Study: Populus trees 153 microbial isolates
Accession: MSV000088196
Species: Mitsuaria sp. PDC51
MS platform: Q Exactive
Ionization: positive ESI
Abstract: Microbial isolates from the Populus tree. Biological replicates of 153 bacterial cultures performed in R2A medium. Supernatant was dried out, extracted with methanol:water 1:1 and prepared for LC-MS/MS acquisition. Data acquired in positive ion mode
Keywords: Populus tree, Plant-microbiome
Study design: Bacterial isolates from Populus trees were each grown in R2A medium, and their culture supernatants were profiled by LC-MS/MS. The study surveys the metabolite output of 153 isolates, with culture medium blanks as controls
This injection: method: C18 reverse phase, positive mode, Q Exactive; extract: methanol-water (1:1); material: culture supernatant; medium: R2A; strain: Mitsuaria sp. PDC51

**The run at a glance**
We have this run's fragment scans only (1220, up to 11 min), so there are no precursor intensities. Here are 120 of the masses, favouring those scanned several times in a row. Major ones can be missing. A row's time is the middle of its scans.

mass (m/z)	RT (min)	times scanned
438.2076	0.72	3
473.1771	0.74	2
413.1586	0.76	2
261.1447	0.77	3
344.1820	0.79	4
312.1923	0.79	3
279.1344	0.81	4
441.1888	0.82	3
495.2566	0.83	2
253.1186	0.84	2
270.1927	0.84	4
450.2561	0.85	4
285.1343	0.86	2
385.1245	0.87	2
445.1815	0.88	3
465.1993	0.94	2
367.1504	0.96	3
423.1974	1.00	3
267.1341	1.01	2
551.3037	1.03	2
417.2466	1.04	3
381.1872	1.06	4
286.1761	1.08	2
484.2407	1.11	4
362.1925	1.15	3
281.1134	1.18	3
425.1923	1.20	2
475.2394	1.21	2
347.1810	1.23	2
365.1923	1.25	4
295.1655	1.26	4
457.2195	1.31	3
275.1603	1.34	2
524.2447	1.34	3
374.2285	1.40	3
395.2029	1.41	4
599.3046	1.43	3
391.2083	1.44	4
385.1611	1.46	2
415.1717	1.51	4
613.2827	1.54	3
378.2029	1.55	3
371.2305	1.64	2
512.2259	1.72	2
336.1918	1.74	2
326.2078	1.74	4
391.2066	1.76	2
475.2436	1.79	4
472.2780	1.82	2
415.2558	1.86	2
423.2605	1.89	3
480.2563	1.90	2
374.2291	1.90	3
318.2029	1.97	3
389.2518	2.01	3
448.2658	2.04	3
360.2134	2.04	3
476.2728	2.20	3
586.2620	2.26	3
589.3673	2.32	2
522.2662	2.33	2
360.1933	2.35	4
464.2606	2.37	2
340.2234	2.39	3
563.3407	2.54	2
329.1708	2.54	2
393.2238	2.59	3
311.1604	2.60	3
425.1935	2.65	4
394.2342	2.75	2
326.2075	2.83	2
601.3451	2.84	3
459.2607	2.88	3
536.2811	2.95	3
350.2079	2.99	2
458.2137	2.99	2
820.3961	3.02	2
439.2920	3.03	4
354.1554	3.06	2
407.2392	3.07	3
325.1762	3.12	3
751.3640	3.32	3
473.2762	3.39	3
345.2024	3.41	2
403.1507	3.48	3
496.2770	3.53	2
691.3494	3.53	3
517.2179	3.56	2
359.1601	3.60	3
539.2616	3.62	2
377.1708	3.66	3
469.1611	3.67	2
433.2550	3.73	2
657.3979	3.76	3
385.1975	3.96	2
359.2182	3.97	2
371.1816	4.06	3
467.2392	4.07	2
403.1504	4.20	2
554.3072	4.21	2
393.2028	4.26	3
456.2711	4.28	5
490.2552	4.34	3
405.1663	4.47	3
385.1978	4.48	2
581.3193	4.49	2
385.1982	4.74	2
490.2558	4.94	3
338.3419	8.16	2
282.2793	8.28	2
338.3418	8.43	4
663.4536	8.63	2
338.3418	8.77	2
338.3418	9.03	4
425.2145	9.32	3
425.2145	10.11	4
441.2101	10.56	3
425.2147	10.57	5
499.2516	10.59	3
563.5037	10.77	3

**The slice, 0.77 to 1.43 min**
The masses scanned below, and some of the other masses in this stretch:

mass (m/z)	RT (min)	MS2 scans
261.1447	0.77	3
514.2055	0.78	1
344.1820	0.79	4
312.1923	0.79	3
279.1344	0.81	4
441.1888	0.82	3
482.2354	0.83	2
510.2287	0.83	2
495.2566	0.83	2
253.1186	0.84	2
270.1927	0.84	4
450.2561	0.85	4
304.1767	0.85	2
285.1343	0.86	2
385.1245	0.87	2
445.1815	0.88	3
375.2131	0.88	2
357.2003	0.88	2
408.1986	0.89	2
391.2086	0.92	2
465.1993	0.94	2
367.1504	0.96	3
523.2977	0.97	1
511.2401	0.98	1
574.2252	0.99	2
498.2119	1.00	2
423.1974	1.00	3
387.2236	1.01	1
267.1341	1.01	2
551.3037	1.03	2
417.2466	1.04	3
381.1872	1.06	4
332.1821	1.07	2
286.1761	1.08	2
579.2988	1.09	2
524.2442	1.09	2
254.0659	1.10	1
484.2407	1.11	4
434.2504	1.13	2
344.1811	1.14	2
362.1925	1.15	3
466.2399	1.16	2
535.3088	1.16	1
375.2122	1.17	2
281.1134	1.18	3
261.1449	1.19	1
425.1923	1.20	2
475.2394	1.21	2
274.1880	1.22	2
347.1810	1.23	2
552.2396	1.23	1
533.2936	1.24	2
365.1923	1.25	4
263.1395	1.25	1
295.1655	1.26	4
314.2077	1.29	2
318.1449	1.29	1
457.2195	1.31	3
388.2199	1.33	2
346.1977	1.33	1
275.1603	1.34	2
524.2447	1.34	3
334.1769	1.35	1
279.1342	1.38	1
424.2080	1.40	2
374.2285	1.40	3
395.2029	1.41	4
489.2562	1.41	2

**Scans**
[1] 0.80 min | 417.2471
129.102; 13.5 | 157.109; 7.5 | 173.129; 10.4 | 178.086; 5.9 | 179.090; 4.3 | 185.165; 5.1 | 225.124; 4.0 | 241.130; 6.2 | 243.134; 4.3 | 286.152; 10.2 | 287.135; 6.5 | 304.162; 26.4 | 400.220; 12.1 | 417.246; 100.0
Ion C17H33N6O6+, likely [M+H]+ of C17H32N6O6; structure open.
Assigned peaks: 417.246 C17H33N6O6+ precursor; 400.220 C17H30N5O6+ (loss of NH3); 304.162 C11H22N5O5+; 287.135 C11H19N4O5+; 286.152 C11H20N5O4+; 243.134 C11H19N2O4+; 241.130 C10H17N4O3+; 225.124 C11H17N2O3+; 185.165 C10H21N2O+; 178.086 C10H12NO2+; 173.129 C8H17N2O2+; 157.109 C6H13N4O+

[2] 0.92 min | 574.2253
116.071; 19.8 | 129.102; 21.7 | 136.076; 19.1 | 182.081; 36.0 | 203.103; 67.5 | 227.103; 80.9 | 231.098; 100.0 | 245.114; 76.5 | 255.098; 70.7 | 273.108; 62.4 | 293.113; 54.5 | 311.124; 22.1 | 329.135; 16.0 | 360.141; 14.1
By mass alone: 116.071 C5H10NO2+. Tentative formulas, best first: C25H40N3O8S2+ 0.25. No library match.

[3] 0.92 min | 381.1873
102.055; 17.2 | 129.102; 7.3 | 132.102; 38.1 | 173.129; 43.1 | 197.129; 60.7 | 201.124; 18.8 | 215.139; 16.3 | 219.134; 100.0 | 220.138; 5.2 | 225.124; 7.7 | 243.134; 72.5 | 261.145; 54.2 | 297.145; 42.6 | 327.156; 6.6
Ion C15H29N2O9+, likely [M+H]+ of C15H28N2O9; structure open.
Assigned peaks: 327.156 C15H23N2O6+ (loss of 3 H2O); 297.145 C14H21N2O5+; 261.145 C11H21N2O5+; 243.134 C11H19N2O4+; 219.134 C9H19N2O4+; 215.139 C10H19N2O3+; 201.124 C9H17N2O3+; 197.129 C10H17N2O2+; 173.129 C8H17N2O2+; 132.102 C6H14NO2+; 102.055 C4H8NO2+

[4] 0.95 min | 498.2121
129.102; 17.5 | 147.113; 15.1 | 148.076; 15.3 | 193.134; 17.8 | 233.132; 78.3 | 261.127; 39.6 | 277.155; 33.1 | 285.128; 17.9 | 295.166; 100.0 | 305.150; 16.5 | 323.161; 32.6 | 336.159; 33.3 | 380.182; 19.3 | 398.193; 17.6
Tentative composition C19H36N3O10S+.
Assigned peaks: 398.193 C18H28N3O7+; 380.182 C18H26N3O6+; 336.159 C13H26N3O5S+; 323.161 C16H23N2O5+; 305.150 C16H21N2O4+; 295.166 C15H23N2O4+; 285.128 C13H21N2O3S+; 193.134 C11H17N2O+; 148.076 C9H10NO+; 147.113 C6H15N2O2+

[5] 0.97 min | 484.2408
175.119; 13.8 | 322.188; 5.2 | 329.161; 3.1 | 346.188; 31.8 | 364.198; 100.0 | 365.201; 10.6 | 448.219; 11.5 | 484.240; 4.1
Tentative composition C21H34N5O8+. This scan alone may not settle the call.
Assigned peaks: 484.240 C21H34N5O8+ precursor; 448.219 C21H30N5O6+ (loss of 2 H2O); 322.188 C15H24N5O3+; 175.119 C6H15N4O2+

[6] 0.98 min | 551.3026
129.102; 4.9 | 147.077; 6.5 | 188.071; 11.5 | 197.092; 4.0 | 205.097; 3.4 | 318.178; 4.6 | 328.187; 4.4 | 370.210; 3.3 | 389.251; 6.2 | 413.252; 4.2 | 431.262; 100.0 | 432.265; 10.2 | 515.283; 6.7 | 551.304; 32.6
By mass alone: 147.077 C5H11N2O3+. Tentative formulas, best first: C22H43N6O10+ 0.14. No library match.

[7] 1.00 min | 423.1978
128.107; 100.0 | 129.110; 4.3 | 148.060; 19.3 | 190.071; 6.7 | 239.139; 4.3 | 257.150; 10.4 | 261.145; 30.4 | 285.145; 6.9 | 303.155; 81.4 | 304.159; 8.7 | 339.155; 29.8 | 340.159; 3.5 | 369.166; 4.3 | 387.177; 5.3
[M+H]+ of C17H30N2O10; a weak lead is N-Fructosyl isoleucylglutamate, CCC(C)C(NCC1(O)OCC(O)C(O)C1O)C(=O)NC(CCC(=O)O)C(=O)O or something close to it.
Assigned peaks: 387.177 C17H27N2O8+ (loss of 2 H2O); 369.166 C17H25N2O7+ (loss of 3 H2O); 339.155 C16H23N2O6+; 303.155 C13H23N2O6+; 285.145 C13H21N2O5+; 261.145 C11H21N2O5+; 257.150 C12H21N2O4+; 239.139 C12H19N2O3+; 190.071 C7H12NO5+; 148.060 C5H10NO4+; 128.107 C7H14NO+

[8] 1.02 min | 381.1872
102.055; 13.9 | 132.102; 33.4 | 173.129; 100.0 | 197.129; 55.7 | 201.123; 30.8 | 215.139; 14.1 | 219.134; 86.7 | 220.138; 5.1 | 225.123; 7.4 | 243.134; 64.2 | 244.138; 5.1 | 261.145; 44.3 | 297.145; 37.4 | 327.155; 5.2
Ion C15H29N2O9+, likely [M+H]+ of C15H28N2O9; structure open. Likely class: Carboxylic acids and derivatives.
Assigned peaks: 327.155 C15H23N2O6+ (loss of 3 H2O); 297.145 C14H21N2O5+; 261.145 C11H21N2O5+; 243.134 C11H19N2O4+; 219.134 C9H19N2O4+; 215.139 C10H19N2O3+; 201.123 C9H17N2O3+; 197.129 C10H17N2O2+; 173.129 C8H17N2O2+; 132.102 C6H14NO2+; 102.055 C4H8NO2+

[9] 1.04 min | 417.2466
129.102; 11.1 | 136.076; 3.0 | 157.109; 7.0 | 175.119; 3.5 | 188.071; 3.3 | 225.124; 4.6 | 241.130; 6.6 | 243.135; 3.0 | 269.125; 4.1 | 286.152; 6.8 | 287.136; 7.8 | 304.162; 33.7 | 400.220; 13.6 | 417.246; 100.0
Ion C17H33N6O6+, likely [M+H]+ of C17H32N6O6; structure open.
Assigned peaks: 417.246 C17H33N6O6+ precursor; 400.220 C17H30N5O6+ (loss of NH3); 304.162 C11H22N5O5+; 287.136 C11H19N4O5+; 286.152 C11H20N5O4+; 269.125 C11H17N4O4+; 243.135 C11H19N2O4+; 241.130 C10H17N4O3+; 225.124 C11H17N2O3+; 188.071 C11H10NO2+; 175.119 C6H15N4O2+; 157.109 C6H13N4O+

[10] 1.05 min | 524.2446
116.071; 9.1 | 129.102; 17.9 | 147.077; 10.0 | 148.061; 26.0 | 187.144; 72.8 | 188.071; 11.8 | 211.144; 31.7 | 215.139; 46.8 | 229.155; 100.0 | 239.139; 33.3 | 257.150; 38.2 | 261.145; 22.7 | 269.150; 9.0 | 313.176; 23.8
Ion C21H38N3O12+, likely [M+H]+ of C21H37N3O12; structure open. This scan alone may not settle the call.
Assigned peaks: 313.176 C15H25N2O5+; 269.150 C13H21N2O4+; 261.145 C11H21N2O5+; 257.150 C12H21N2O4+; 239.139 C12H19N2O3+; 229.155 C11H21N2O3+; 215.139 C10H19N2O3+; 211.144 C11H19N2O2+; 188.071 C11H10NO2+; 187.144 C9H19N2O2+; 148.061 C5H10NO4+; 147.077 C5H11N2O3+; 116.071 C5H10NO2+

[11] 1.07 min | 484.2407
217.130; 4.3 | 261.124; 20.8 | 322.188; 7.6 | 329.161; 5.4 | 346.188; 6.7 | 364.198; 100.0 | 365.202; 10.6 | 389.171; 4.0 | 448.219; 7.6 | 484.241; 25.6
Tentative composition C21H34N5O8+.
Assigned peaks: 484.241 C21H34N5O8+ precursor; 448.219 C21H30N5O6+ (loss of 2 H2O); 329.161 C16H25O7+; 322.188 C15H24N5O3+; 261.124 C14H17N2O3+; 217.130 C8H17N4O3+

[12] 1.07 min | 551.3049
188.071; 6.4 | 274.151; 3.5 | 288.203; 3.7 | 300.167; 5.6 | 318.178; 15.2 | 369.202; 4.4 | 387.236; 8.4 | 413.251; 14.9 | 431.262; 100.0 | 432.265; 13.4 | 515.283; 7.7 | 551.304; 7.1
No confident formula. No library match.

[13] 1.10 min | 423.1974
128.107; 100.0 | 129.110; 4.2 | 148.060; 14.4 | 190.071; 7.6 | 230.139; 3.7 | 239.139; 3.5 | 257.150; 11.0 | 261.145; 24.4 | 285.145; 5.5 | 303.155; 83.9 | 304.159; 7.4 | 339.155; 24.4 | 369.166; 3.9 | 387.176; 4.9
[M+H]+ of C17H30N2O10; a weak lead is N-Fructosyl isoleucylglutamate, CCC(C)C(NCC1(O)OCC(O)C(O)C1O)C(=O)NC(CCC(=O)O)C(=O)O or something close to it.
Assigned peaks: 387.176 C17H27N2O8+ (loss of 2 H2O); 339.155 C16H23N2O6+; 303.155 C13H23N2O6+; 285.145 C13H21N2O5+; 261.145 C11H21N2O5+; 257.150 C12H21N2O4+; 190.071 C7H12NO5+; 148.060 C5H10NO4+; 128.107 C7H14NO+

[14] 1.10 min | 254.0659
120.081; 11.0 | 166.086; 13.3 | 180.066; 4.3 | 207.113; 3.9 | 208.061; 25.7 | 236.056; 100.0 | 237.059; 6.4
Ion C11H12NO6+, likely [M+H]+ of C11H11NO6; structure open.
Assigned peaks: 236.056 C11H10NO5+ (loss of H2O); 208.061 C10H10NO4+ (loss of CH2O2); 180.066 C9H10NO3+ (loss of C2H2O3); 166.086 C9H12NO2+ (loss of C2O4)

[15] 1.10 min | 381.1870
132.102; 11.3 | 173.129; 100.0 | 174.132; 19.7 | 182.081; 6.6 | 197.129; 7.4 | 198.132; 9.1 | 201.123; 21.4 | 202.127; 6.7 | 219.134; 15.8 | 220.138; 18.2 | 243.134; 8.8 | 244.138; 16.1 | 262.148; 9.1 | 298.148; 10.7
Ion C15H29N2O9+, likely [M+H]+ of C15H28N2O9; structure open.
Assigned peaks: 243.134 C11H19N2O4+; 219.134 C9H19N2O4+; 201.123 C9H17N2O3+; 197.129 C10H17N2O2+; 182.081 C9H12NO3+; 173.129 C8H17N2O2+; 132.102 C6H14NO2+

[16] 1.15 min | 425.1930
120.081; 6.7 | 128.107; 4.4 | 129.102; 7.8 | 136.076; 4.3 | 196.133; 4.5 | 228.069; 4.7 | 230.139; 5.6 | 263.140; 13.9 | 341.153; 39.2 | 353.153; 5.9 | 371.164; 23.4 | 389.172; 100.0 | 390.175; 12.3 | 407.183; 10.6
Ion C20H29N2O8+, likely [M+H]+ of C20H28N2O8; structure open. This scan alone may not settle the call.
Assigned peaks: 407.183 C20H27N2O7+ (loss of H2O); 389.172 C20H25N2O6+ (loss of 2 H2O); 263.140 C14H19N2O3+; 230.139 C11H20NO4+; 196.133 C11H18NO2+; 128.107 C7H14NO+
Candidates for C20H28N2O8 [M+H]+, with the chance of each: O=C(O)C(Cc1ccccc1)NC(=O)C1CCCN1CC(=O)C(O)C(O)C(O)CO (in silico): 6%; O=C(O)C(Cc1ccccc1)NC(=O)C1CCCN1CC1(O)OC(CO)C(O)C1O (in silico): 5%; something else: 89%

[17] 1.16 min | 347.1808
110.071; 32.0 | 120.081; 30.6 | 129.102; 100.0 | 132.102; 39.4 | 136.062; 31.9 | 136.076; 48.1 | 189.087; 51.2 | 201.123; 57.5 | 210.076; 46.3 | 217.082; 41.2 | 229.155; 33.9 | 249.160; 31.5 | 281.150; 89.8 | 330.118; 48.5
Ion C15H27N2O7+, likely [M+H]+ of C15H26N2O7; structure open. This scan alone may not settle the call.
Assigned peaks: 281.150 C14H21N2O4+; 249.160 C14H21N2O2+; 229.155 C11H21N2O3+; 217.082 C8H13N2O5+; 201.123 C9H17N2O3+; 189.087 C7H13N2O4+; 132.102 C6H14NO2+

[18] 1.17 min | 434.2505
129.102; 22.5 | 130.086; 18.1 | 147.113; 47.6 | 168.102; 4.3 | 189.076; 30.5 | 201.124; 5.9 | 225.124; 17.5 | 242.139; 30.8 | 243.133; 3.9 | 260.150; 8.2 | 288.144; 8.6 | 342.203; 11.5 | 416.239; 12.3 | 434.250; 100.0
Ion C19H36N3O8+, likely [M+H]+ of C19H35N3O8; structure open.
Assigned peaks: 434.250 C19H36N3O8+ precursor; 416.239 C19H34N3O7+ (loss of H2O); 342.203 C16H28N3O5+ (loss of C3H8O3); 288.144 C13H22NO6+; 260.150 C12H22NO5+; 242.139 C12H20NO4+; 225.124 C11H17N2O3+; 201.124 C9H17N2O3+; 189.076 C8H13O5+; 168.102 C9H14NO2+; 147.113 C6H15N2O2+; 130.086 C6H12NO2+

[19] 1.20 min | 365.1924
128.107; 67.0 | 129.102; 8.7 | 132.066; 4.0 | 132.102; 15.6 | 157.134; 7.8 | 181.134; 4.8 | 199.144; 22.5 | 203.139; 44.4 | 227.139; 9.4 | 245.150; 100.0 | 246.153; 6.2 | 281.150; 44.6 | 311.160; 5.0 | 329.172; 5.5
Ion C15H29N2O8+, likely [M+H]+ of C15H28N2O8; structure open. This scan alone may not settle the call.
Assigned peaks: 329.172 C15H25N2O6+ (loss of 2 H2O); 311.160 C15H23N2O5+ (loss of 3 H2O); 281.150 C14H21N2O4+; 245.150 C11H21N2O4+; 227.139 C11H19N2O3+; 203.139 C9H19N2O3+; 199.144 C10H19N2O2+; 181.134 C10H17N2O+; 157.134 C8H17N2O+; 132.102 C6H14NO2+; 132.066 C5H10NO3+; 128.107 C7H14NO+

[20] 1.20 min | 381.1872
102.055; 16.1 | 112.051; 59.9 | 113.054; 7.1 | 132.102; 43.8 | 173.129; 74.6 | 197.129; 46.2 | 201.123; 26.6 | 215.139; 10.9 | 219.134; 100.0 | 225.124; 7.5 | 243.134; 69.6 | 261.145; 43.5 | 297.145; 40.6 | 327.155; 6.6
Ion C15H29N2O9+, likely [M+H]+ of C15H28N2O9; structure open.
Assigned peaks: 327.155 C15H23N2O6+ (loss of 3 H2O); 297.145 C14H21N2O5+; 261.145 C11H21N2O5+; 243.134 C11H19N2O4+; 219.134 C9H19N2O4+; 215.139 C10H19N2O3+; 201.123 C9H17N2O3+; 197.129 C10H17N2O2+; 173.129 C8H17N2O2+; 132.102 C6H14NO2+; 102.055 C4H8NO2+

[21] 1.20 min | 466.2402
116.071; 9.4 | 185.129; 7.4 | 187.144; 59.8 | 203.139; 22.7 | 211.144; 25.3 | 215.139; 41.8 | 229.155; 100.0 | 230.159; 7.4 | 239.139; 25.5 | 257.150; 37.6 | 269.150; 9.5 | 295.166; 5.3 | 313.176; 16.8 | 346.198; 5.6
Tentative composition C19H36N3O10+.
Assigned peaks: 346.198 C15H28N3O6+; 313.176 C15H25N2O5+; 269.150 C13H21N2O4+; 257.150 C12H21N2O4+; 239.139 C12H19N2O3+; 229.155 C11H21N2O3+; 215.139 C10H19N2O3+; 211.144 C11H19N2O2+; 203.139 C9H19N2O3+; 187.144 C9H19N2O2+; 185.129 C9H17N2O2+; 116.071 C5H10NO2+

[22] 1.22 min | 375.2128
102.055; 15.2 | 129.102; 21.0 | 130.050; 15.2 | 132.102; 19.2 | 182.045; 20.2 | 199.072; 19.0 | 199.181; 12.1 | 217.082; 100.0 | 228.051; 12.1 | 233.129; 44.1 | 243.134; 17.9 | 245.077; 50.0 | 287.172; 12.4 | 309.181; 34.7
Ion C17H31N2O7+, likely [M+H]+ of C17H30N2O7; structure open. This scan alone may not settle the call.
Assigned peaks: 309.181 C16H25N2O4+; 245.077 C9H13N2O6+; 243.134 C11H19N2O4+; 217.082 C8H13N2O5+; 199.181 C11H23N2O+; 199.072 C8H11N2O4+; 182.045 C8H8NO4+; 132.102 C6H14NO2+; 130.050 C5H8NO3+; 102.055 C4H8NO2+

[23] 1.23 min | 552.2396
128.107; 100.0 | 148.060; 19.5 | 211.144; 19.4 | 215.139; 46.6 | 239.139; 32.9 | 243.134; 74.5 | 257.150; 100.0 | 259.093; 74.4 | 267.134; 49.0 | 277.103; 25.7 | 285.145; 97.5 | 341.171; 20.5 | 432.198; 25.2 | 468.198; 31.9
Ion C22H38N3O13+, likely [M+H]+ of C22H37N3O13; structure open.
Assigned peaks: 468.198 C21H30N3O9+; 432.198 C18H30N3O9+; 341.171 C16H25N2O6+; 285.145 C13H21N2O5+; 277.103 C10H17N2O7+; 267.134 C13H19N2O4+; 259.093 C10H15N2O6+; 257.150 C12H21N2O4+; 243.134 C11H19N2O4+; 239.139 C12H19N2O3+; 215.139 C10H19N2O3+; 211.144 C11H19N2O2+; 148.060 C5H10NO4+; 128.107 C7H14NO+

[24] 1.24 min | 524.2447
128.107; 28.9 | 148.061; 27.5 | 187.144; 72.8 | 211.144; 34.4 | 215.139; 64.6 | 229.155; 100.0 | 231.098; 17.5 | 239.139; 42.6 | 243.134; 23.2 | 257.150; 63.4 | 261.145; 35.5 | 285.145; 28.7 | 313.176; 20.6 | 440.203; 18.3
Ion C21H38N3O12+, likely [M+H]+ of C21H37N3O12; structure open. This scan alone may not settle the call.
Assigned peaks: 440.203 C20H30N3O8+; 313.176 C15H25N2O5+; 285.145 C13H21N2O5+; 261.145 C11H21N2O5+; 257.150 C12H21N2O4+; 243.134 C11H19N2O4+; 239.139 C12H19N2O3+; 231.098 C9H15N2O5+; 229.155 C11H21N2O3+; 215.139 C10H19N2O3+; 211.144 C11H19N2O2+; 187.144 C9H19N2O2+; 148.061 C5H10NO4+; 128.107 C7H14NO+

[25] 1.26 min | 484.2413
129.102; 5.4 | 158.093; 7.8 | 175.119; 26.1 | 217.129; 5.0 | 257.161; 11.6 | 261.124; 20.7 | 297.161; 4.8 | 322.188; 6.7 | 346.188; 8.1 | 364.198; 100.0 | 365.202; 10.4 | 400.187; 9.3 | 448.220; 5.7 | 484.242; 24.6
Tentative composition C21H34N5O8+.
Assigned peaks: 484.242 C21H34N5O8+ precursor; 448.220 C21H30N5O6+ (loss of 2 H2O); 346.188 C17H24N5O3+; 322.188 C15H24N5O3+; 297.161 C18H21N2O2+; 261.124 C14H17N2O3+; 257.161 C11H21N4O3+; 217.129 C8H17N4O3+; 175.119 C6H15N4O2+; 158.093 C6H12N3O2+

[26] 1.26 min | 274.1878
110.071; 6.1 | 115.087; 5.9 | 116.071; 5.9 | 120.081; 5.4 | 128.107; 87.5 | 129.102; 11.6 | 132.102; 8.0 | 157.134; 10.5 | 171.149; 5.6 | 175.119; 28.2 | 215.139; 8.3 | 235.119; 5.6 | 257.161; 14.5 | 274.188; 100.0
Tentative composition C11H24N5O3+.
Assigned peaks: 274.188 C11H24N5O3+ precursor; 257.161 C11H21N4O3+ (loss of NH3); 215.139 C10H19N2O3+ (loss of CH5N3); 175.119 C6H15N4O2+ (loss of C5H9NO); 171.149 C9H19N2O+; 157.134 C8H17N2O+; 132.102 C6H14NO2+; 128.107 C7H14NO+; 116.071 C5H10NO2+; 115.087 C5H11N2O+; 110.071 C5H8N3+

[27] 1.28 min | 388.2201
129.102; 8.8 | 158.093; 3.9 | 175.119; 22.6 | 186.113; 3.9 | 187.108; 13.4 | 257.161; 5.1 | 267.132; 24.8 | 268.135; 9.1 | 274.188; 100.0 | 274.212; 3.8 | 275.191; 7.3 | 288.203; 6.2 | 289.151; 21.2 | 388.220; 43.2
Ion C16H30N5O6+, likely [M+H]+ of C16H29N5O6; structure open.
Assigned peaks: 388.220 C16H30N5O6+ precursor; 289.151 C11H21N4O5+ (loss of C5H9NO); 288.203 C12H26N5O3+; 274.188 C11H24N5O3+; 267.132 C11H17N5O3+•; 257.161 C11H21N4O3+; 187.108 C8H15N2O3+; 175.119 C6H15N4O2+

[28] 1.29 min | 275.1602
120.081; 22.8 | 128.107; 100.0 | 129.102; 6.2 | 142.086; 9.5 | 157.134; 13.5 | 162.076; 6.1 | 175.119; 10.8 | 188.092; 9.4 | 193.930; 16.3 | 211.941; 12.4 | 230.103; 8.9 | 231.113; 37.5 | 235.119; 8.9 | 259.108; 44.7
Ion C12H23N2O5+, likely [M+H]+ of C12H22N2O5; structure open. Likely class: Carboxylic acids and derivatives.
Assigned peaks: 230.103 C10H16NO5+ (loss of C2H7N); 188.092 C8H14NO4+ (loss of C4H9NO); 162.076 C6H12NO4+; 157.134 C8H17N2O+; 142.086 C7H12NO2+; 128.107 C7H14NO+

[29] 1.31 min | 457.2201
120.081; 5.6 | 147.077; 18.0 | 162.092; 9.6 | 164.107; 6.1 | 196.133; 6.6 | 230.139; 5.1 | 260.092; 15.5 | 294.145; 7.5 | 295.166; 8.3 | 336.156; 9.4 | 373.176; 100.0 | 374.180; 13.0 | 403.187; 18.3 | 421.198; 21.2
Ion C21H33N2O9+, likely [M+H]+ of C21H32N2O9; structure open.
Assigned peaks: 421.198 C21H29N2O7+ (loss of 2 H2O); 403.187 C21H27N2O6+ (loss of 3 H2O); 373.176 C20H25N2O5+; 295.166 C15H23N2O4+; 230.139 C11H20NO4+; 196.133 C11H18NO2+; 164.107 C10H14NO+; 162.092 C10H12NO+; 147.077 C5H11N2O3+

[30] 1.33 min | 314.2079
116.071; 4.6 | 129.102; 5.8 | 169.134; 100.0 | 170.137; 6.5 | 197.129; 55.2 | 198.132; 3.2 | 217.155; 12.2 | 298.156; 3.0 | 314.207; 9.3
Likely Pro-Val-Val, CC(C)C(NC(=O)C(NC(=O)C1CCCN1)C(C)C)C(=O)O or a close isomer (C15H27N3O4, [M+H]+).
Assigned peaks: 314.207 C15H28N3O4+ precursor; 217.155 C10H21N2O3+ (loss of C5H7NO); 197.129 C10H17N2O2+; 169.134 C9H17N2O+; 116.071 C5H10NO2+

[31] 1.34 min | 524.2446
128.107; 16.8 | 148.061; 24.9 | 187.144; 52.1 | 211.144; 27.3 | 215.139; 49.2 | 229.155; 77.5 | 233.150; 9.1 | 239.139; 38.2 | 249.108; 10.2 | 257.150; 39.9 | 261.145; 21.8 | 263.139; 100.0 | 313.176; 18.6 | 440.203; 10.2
Ion C21H38N3O12+, likely [M+H]+ of C21H37N3O12; structure open. This scan alone may not settle the call.
Assigned peaks: 440.203 C20H30N3O8+; 313.176 C15H25N2O5+; 263.139 C14H19N2O3+; 261.145 C11H21N2O5+; 257.150 C12H21N2O4+; 249.108 C9H17N2O6+; 239.139 C12H19N2O3+; 233.150 C10H21N2O4+; 229.155 C11H21N2O3+; 215.139 C10H19N2O3+; 211.144 C11H19N2O2+; 187.144 C9H19N2O2+; 148.061 C5H10NO4+; 128.107 C7H14NO+

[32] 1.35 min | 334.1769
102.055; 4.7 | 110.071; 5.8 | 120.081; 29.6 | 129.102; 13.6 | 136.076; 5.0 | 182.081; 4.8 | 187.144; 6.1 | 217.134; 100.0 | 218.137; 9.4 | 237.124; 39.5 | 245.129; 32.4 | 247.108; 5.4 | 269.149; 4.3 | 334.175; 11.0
[M+H]+ of C17H23N3O4; a weak lead is Pro-Phe-Ala, CC(NC(=O)C(Cc1ccccc1)NC(=O)C1CCCN1)C(=O)O or something close to it.
Assigned peaks: 334.175 C17H24N3O4+ precursor; 269.149 C13H21N2O4+ (loss of C4H3N); 247.108 C13H15N2O3+ (loss of C4H9NO); 245.129 C14H17N2O2+ (loss of C3H7NO2); 237.124 C12H17N2O3+ (loss of C5H7NO); 217.134 C13H17N2O+; 187.144 C9H19N2O2+; 182.081 C9H12NO3+; 110.071 C5H8N3+; 102.055 C4H8NO2+
Candidates for C17H23N3O4 [M+H]+, with the chance of each: Pro-Phe-Ala, CC(NC(=O)C(Cc1ccccc1)NC(=O)C1CCCN1)C(=O)O: 34%; something else: 66%

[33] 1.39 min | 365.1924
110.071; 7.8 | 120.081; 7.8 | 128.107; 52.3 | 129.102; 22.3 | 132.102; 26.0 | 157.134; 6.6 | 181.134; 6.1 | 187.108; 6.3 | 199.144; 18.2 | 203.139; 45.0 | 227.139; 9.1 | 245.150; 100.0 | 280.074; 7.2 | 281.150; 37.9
Ion C15H29N2O8+, likely [M+H]+ of C15H28N2O8; structure open. This scan alone may not settle the call.
Assigned peaks: 281.150 C14H21N2O4+; 245.150 C11H21N2O4+; 227.139 C11H19N2O3+; 203.139 C9H19N2O3+; 199.144 C10H19N2O2+; 187.108 C8H15N2O3+; 181.134 C10H17N2O+; 157.134 C8H17N2O+; 132.102 C6H14NO2+; 128.107 C7H14NO+

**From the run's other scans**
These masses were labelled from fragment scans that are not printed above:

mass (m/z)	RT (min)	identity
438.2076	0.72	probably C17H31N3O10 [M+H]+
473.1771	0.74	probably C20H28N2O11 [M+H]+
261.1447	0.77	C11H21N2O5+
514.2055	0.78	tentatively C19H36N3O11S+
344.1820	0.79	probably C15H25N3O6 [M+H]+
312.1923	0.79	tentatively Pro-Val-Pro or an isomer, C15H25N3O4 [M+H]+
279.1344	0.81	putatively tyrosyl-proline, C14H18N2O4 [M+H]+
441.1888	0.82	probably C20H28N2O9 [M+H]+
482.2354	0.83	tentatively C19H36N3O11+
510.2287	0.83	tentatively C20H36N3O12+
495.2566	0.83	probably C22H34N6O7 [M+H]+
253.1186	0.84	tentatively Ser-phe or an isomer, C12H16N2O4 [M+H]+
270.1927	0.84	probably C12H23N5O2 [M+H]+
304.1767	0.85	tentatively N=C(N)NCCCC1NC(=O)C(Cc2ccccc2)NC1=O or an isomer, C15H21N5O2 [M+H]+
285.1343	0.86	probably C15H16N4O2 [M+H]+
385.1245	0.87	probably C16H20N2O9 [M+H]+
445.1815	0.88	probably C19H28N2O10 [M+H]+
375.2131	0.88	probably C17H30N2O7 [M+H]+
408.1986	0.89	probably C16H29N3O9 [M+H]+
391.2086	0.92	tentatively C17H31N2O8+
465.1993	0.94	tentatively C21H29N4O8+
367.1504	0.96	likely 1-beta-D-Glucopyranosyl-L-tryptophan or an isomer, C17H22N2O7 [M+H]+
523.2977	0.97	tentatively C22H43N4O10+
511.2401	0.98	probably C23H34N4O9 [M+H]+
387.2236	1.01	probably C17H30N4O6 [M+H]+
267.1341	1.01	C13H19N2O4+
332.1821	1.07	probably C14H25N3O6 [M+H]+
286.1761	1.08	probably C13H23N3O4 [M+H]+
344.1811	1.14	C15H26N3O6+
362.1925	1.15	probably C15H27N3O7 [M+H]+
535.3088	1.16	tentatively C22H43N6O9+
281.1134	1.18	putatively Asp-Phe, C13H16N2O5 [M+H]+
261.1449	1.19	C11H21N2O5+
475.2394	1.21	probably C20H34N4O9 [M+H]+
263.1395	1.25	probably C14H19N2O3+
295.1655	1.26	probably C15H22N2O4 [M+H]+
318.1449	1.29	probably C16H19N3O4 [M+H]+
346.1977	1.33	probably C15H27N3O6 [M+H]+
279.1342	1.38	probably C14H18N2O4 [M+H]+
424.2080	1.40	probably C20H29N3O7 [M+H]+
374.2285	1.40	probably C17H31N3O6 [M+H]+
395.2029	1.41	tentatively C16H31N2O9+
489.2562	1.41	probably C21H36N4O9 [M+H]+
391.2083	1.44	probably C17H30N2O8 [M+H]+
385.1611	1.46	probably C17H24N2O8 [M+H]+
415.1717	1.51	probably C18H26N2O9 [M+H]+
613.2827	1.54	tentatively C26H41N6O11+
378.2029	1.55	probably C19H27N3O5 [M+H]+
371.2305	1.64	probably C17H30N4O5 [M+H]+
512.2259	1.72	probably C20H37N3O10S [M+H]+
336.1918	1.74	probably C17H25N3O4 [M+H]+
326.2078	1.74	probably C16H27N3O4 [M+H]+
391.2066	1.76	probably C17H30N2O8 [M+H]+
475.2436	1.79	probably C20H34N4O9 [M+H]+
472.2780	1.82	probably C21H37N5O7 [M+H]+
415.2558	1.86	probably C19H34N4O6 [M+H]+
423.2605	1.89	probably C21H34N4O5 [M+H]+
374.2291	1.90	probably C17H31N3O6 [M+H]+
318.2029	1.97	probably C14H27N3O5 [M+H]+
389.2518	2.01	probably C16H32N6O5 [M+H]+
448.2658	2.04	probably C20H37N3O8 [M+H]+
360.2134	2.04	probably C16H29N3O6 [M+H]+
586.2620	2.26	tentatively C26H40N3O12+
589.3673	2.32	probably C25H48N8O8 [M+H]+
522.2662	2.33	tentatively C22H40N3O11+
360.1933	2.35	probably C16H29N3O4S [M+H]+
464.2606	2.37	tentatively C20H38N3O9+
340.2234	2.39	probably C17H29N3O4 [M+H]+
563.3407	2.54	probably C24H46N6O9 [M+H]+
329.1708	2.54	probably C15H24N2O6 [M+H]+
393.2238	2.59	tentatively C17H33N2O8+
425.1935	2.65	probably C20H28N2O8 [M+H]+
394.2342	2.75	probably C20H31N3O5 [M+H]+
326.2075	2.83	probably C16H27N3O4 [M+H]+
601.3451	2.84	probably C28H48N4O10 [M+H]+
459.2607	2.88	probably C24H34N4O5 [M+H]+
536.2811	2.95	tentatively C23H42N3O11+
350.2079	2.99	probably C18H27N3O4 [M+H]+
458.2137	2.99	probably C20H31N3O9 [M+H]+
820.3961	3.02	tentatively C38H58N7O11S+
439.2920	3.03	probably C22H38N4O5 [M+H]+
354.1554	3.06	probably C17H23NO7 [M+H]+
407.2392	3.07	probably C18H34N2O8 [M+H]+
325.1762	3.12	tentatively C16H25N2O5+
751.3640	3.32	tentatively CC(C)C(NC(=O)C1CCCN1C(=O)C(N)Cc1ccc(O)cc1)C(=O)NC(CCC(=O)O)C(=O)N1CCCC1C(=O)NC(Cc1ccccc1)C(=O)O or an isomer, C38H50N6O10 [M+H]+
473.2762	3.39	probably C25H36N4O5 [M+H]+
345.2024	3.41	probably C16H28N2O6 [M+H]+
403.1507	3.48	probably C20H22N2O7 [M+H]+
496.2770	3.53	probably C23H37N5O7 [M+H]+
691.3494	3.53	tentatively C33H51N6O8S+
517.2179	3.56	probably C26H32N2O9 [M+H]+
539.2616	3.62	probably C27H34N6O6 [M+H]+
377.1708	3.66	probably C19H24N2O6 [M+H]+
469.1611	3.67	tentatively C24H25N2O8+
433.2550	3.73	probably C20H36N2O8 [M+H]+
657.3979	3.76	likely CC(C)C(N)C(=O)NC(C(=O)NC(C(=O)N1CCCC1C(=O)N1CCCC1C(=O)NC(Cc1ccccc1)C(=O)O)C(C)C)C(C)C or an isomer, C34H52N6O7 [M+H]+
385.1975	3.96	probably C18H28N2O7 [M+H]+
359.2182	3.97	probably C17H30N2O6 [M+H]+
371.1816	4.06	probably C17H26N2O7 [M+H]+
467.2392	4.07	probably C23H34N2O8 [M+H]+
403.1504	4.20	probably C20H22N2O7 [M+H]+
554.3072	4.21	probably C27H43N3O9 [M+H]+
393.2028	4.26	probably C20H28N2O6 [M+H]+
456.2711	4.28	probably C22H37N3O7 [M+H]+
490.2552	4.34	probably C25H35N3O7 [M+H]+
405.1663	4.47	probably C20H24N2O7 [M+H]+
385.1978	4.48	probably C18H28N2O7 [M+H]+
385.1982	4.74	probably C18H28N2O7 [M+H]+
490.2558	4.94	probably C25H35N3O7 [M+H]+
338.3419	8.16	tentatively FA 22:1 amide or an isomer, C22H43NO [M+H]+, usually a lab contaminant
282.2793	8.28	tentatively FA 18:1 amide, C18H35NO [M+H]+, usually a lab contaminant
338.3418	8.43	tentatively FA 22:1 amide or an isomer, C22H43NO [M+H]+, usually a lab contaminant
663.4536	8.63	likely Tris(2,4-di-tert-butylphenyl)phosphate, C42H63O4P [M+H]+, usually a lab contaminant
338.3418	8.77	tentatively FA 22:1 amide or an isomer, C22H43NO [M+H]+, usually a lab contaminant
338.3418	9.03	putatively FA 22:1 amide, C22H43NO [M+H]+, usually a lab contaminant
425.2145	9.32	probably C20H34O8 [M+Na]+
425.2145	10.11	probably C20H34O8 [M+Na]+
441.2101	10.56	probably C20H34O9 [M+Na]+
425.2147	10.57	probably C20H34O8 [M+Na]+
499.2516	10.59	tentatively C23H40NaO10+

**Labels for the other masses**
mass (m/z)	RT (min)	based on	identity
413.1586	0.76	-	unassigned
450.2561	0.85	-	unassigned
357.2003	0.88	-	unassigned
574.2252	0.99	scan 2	unassigned
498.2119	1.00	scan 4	tentatively C19H36N3O10S+
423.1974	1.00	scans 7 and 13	tentatively N-Fructosyl isoleucylglutamate or an isomer, C17H30N2O10 [M+H]+
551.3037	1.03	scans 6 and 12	unassigned
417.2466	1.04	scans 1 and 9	probably C17H32N6O6 [M+H]+
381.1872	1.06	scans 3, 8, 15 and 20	probably C15H28N2O9 [M+H]+
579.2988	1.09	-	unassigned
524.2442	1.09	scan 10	probably C21H37N3O12 [M+H]+
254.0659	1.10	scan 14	probably C11H11NO6 [M+H]+
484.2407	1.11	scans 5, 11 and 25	tentatively C21H34N5O8+
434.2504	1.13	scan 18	probably C19H35N3O8 [M+H]+
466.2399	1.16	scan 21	tentatively C19H36N3O10+
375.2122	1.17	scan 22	probably C17H30N2O7 [M+H]+
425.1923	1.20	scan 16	probably C20H28N2O8 [M+H]+
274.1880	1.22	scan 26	tentatively C11H24N5O3+
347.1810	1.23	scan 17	probably C15H26N2O7 [M+H]+
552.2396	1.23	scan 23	probably C22H37N3O13 [M+H]+
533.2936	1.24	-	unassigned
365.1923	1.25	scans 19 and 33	probably C15H28N2O8 [M+H]+
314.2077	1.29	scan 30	likely Pro-Val-Val or an isomer, C15H27N3O4 [M+H]+
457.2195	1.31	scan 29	probably C21H32N2O9 [M+H]+
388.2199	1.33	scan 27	probably C16H29N5O6 [M+H]+
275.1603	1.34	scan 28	probably C12H22N2O5 [M+H]+
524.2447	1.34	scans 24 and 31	probably C21H37N3O12 [M+H]+
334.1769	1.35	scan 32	tentatively Pro-Phe-Ala or an isomer, C17H23N3O4 [M+H]+
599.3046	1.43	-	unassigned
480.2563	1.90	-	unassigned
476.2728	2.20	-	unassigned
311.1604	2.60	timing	probably [M+H-H2O]+ of the molecule that gives 329.1708 (C15H24N2O6)
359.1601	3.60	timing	probably [M+H-H2O]+ of the molecule that gives 377.1708 (C19H24N2O6)
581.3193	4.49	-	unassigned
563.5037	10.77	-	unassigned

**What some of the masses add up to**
- At 2.54 min, 2 masses probably come from one molecule, C15H24N2O6: 329.1708 [M+H]+ and 311.1604 [M+H-H2O]+.
- At 3.66 min, 2 masses probably come from one molecule, C19H24N2O6: 377.1708 [M+H]+ and 359.1601 [M+H-H2O]+.